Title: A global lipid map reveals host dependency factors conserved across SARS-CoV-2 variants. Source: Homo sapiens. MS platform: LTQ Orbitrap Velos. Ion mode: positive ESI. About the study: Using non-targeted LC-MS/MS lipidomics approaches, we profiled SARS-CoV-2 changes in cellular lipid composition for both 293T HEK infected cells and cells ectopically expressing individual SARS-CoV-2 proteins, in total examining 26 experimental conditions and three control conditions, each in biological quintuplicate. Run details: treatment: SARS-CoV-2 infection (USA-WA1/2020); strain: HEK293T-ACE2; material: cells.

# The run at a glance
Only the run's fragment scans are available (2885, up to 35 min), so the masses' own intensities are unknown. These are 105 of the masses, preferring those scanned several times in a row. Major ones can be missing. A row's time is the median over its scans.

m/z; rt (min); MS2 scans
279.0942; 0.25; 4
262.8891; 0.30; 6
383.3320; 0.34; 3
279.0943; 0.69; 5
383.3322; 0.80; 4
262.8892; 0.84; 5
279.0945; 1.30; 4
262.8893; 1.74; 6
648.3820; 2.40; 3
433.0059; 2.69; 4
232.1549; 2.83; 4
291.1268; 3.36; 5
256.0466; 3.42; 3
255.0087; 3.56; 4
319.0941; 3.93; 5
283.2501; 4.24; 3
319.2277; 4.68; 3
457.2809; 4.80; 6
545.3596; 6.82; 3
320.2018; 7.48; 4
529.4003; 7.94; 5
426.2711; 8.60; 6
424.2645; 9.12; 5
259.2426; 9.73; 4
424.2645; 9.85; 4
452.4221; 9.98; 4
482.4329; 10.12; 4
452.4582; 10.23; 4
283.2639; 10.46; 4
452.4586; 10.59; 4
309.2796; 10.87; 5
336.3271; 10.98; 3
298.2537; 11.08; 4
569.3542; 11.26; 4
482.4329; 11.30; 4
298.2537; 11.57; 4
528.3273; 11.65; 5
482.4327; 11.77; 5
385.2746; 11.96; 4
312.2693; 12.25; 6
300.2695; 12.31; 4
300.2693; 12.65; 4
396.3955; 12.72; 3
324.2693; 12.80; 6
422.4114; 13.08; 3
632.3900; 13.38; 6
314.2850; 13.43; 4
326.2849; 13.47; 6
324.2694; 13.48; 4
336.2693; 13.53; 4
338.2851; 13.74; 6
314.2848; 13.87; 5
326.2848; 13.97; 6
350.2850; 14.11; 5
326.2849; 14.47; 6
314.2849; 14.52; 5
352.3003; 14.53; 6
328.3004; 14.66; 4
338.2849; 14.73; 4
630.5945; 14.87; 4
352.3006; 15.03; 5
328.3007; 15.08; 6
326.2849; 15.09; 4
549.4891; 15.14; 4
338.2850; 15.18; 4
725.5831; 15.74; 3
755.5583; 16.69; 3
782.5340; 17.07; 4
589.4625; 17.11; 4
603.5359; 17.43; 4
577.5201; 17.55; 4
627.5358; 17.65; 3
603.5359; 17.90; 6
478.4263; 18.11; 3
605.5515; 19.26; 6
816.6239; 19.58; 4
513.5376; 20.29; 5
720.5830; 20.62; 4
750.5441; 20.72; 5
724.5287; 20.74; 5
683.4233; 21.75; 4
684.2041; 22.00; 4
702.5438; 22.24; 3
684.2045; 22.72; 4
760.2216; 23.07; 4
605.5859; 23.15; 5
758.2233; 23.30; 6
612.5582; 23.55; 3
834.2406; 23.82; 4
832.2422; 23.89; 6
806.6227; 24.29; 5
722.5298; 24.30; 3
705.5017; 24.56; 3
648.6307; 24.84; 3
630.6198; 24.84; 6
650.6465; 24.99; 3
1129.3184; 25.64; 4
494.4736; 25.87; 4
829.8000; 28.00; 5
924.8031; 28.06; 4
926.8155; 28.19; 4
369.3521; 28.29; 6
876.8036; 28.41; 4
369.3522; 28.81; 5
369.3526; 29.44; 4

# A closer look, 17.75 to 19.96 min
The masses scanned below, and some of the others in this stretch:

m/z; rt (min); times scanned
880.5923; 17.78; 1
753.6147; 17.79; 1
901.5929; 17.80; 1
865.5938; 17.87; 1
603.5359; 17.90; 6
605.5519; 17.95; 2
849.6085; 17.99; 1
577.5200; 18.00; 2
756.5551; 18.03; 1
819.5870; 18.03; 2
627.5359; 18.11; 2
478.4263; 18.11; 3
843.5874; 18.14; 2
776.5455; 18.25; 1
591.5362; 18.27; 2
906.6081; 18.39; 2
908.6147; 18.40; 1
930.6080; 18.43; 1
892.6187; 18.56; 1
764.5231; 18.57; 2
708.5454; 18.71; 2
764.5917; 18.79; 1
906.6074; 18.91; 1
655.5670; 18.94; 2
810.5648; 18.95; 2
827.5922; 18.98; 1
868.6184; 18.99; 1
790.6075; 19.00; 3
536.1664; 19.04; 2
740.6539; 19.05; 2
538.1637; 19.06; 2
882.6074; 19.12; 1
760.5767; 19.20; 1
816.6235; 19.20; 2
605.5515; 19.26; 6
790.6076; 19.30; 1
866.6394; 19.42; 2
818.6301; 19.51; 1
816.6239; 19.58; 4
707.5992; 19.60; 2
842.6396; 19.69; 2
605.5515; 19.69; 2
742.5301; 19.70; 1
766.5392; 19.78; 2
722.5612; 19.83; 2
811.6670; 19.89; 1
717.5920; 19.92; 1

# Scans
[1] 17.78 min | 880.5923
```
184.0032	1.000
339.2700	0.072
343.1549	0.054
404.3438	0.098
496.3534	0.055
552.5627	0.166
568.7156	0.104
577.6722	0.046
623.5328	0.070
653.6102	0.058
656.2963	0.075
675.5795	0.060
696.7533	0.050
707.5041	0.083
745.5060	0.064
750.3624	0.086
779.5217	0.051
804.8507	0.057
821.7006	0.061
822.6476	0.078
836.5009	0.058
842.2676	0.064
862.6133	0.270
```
Best ion formula, uncertain: C45H87NO13P+. (p = 0.53)

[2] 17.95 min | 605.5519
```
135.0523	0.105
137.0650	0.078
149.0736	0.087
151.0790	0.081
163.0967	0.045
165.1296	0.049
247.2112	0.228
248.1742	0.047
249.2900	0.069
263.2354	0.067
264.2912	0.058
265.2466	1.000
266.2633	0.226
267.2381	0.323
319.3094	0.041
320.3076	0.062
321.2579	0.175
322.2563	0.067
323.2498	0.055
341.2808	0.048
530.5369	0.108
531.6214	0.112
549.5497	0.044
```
The ion is C39H73O4+. This scan alone may not settle the call. Some main peaks are unassigned, so the spectrum may be mixed.

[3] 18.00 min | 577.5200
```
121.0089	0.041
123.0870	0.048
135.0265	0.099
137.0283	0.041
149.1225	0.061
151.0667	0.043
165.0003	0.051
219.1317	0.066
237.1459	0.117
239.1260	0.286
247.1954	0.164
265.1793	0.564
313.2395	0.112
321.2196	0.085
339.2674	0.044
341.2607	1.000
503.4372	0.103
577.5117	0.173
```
The ion is C37H69O4+. This scan alone may not settle the call. Some main peaks are unassigned, so the spectrum may be mixed.

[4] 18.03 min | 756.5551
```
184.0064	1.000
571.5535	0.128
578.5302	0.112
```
Best ion formula, uncertain: C42H79NO8P+. This scan alone may not settle the call.

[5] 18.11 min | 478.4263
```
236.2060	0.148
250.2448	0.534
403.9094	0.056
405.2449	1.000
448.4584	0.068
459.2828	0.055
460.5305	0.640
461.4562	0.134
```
Best ion formula, uncertain: C30H56NO3+. This scan alone may not settle the call. Some main peaks are unassigned, so the spectrum may be mixed.

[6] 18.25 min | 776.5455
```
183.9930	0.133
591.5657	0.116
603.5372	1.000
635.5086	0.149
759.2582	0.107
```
Best ion formula, uncertain: C41H79NO10P+. (p = 0.87) Likely class: Glycerophospholipids. This scan alone may not settle the call.

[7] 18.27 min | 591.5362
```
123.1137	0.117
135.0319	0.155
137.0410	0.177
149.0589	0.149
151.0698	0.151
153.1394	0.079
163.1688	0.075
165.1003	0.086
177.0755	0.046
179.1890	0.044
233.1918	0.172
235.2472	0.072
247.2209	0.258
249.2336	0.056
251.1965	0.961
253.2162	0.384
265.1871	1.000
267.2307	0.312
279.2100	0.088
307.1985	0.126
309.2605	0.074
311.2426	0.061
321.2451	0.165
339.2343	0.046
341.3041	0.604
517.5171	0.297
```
Best ion formula, uncertain: C38H71O4+. Some main peaks are unassigned, so the spectrum may be mixed.

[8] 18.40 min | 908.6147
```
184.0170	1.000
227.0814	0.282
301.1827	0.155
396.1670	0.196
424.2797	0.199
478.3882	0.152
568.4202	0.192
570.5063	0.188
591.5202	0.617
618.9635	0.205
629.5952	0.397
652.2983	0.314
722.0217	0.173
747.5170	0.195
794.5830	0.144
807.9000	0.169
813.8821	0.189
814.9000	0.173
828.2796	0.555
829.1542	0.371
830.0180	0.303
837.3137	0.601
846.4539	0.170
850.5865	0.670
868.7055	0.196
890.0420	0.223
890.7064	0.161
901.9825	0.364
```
Best ion formula, uncertain: C47H89NO13P+. What was isolated is the M+2 isotope of that ion.

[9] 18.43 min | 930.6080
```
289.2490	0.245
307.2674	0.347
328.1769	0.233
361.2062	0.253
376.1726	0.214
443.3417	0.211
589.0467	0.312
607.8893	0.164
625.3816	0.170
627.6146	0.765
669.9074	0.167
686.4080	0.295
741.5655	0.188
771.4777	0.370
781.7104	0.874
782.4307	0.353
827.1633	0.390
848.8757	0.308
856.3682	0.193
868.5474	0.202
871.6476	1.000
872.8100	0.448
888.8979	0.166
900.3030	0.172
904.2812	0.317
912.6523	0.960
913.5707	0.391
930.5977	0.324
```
Best ion formula, uncertain: C49H89NO13P+. This scan alone may not settle the call. Some main peaks are unassigned, so the spectrum may be mixed.

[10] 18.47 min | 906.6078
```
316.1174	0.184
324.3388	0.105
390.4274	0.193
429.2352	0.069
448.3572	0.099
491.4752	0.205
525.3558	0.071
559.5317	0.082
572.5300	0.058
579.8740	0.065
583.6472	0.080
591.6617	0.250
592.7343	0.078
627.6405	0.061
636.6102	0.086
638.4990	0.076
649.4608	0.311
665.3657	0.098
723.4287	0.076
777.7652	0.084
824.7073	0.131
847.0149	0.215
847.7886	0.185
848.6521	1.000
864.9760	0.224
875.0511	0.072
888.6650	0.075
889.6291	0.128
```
Best ion formula, uncertain: C47H89NO13P+. Some main peaks are unassigned, so the spectrum may be mixed.

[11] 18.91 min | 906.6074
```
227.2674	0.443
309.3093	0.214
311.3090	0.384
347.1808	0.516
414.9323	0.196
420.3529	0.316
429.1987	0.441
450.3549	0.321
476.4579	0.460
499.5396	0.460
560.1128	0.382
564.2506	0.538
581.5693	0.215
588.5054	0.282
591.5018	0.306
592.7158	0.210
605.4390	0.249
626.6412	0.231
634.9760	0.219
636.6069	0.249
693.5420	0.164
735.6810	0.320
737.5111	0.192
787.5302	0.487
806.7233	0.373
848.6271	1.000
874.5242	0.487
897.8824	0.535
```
Best ion formula, uncertain: C47H89NO13P+. Another ion of the same compound would help confirm this.

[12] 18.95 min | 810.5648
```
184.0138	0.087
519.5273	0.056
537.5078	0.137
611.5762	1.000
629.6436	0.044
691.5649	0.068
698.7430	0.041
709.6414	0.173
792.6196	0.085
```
Best ion formula, uncertain: C45H81NO9P+. This scan alone may not settle the call. (p = 0.79)

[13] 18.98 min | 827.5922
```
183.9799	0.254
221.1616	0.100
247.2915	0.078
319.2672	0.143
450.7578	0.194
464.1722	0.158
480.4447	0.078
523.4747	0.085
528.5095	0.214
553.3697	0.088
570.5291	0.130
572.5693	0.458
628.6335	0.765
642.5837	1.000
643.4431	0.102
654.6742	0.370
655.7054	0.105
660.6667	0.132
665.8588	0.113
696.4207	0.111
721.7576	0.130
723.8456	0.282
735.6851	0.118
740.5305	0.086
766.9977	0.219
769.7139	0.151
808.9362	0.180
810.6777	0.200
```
Best ion formula, uncertain: C45H84N2O9P+. Another ion of the same compound would help confirm this.

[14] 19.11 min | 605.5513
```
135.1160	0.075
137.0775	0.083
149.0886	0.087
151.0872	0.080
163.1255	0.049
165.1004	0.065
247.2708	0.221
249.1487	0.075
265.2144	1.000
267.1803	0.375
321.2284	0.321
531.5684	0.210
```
Best ion formula, uncertain: C39H73O4+.

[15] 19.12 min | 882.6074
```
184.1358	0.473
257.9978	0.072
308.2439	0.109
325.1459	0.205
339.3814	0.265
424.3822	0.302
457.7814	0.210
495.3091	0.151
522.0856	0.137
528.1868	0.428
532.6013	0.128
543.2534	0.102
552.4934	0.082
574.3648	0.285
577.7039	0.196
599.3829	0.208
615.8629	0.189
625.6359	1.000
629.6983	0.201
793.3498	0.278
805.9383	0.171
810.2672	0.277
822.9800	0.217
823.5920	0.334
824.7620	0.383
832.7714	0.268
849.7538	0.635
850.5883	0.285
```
Best ion formula, uncertain: C45H89NO13P+. Another ion of the same compound would help confirm this.

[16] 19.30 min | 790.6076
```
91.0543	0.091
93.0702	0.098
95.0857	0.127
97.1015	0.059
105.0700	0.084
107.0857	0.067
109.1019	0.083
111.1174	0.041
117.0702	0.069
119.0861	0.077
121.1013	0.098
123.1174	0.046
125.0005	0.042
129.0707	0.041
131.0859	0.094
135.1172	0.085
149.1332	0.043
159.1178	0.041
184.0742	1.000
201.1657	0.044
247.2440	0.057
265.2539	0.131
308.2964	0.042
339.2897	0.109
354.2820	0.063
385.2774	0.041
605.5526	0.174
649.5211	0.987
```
Low-mass fragments fit 131.0859 C10H11+, 121.1013 C9H13+, 95.0857 C7H11+, 93.0702 C7H9+, 91.0543 C7H7+.

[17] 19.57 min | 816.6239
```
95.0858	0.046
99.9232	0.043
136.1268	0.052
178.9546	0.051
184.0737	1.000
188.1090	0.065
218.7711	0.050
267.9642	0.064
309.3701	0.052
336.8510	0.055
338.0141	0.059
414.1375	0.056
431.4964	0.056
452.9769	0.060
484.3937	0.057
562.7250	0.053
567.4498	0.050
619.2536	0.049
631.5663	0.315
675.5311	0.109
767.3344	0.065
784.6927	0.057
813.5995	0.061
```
Best ion formula, uncertain: C44H87N3O8P+. Another ion of the same compound would help confirm this. (p = 0.78)

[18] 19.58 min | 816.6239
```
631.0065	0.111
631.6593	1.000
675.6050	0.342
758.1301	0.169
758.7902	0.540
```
Neutral losses: C2H8NO4P to 675.6050. Best ion formula, uncertain: C44H87N3O8P+. Another ion of the same compound would help confirm this.

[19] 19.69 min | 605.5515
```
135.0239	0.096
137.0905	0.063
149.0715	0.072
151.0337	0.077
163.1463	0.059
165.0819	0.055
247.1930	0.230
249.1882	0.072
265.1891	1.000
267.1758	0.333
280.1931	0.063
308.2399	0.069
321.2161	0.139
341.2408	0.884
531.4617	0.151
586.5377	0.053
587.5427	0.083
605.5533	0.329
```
The ion is C39H73O4+. This scan alone may not settle the call. Some main peaks are unassigned, so the spectrum may be mixed.

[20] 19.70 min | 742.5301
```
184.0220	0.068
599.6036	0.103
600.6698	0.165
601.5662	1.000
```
Best ion formula, uncertain: C41H75NO8P+. What was isolated is the M+2 isotope of that ion.

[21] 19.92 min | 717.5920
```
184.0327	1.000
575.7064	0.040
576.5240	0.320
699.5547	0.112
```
Best ion formula, uncertain: C40H82N2O6P+. This scan alone may not settle the call.

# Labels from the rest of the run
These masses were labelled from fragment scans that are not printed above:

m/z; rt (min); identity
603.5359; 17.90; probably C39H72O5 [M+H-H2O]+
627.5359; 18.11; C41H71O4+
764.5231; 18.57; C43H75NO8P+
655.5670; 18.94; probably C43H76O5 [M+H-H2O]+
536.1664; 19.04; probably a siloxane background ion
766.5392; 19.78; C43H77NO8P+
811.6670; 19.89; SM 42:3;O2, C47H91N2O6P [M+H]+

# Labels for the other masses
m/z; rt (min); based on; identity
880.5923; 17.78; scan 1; tentatively C45H87NO13P+
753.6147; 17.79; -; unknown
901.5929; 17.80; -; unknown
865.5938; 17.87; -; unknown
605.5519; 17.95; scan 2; probably C39H73O4+ (the spectrum may be mixed)
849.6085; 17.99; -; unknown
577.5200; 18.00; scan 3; probably C37H69O4+ (the spectrum may be mixed)
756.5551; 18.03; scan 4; tentatively C42H79NO8P+
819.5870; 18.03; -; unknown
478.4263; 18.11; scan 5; tentatively C30H56NO3+ (the spectrum may be mixed)
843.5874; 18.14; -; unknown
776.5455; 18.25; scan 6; tentatively C41H79NO10P+
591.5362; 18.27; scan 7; tentatively C38H71O4+ (the spectrum may be mixed)
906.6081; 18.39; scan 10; tentatively C47H89NO13P+ (the spectrum may be mixed)
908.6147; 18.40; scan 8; perhaps an isotope peak of C47H89NO13P+
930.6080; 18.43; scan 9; tentatively C49H89NO13P+ (the spectrum may be mixed)
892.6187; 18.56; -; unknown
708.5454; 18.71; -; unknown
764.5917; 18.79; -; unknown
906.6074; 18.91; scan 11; tentatively C47H89NO13P+
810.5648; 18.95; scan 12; tentatively C45H81NO9P+
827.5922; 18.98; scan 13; tentatively C45H84N2O9P+
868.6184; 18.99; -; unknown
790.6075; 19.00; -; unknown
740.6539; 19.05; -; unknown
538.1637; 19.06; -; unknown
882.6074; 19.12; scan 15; tentatively C45H89NO13P+
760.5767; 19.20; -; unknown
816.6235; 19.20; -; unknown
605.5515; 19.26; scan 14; tentatively C39H73O4+
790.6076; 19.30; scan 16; unknown
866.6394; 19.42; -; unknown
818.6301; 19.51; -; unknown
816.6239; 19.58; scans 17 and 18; tentatively C44H87N3O8P+
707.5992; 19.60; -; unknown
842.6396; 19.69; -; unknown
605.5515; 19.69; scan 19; probably C39H73O4+ (the spectrum may be mixed)
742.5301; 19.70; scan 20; perhaps an isotope peak of C41H75NO8P+
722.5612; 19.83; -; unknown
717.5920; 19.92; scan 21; tentatively C40H82N2O6P+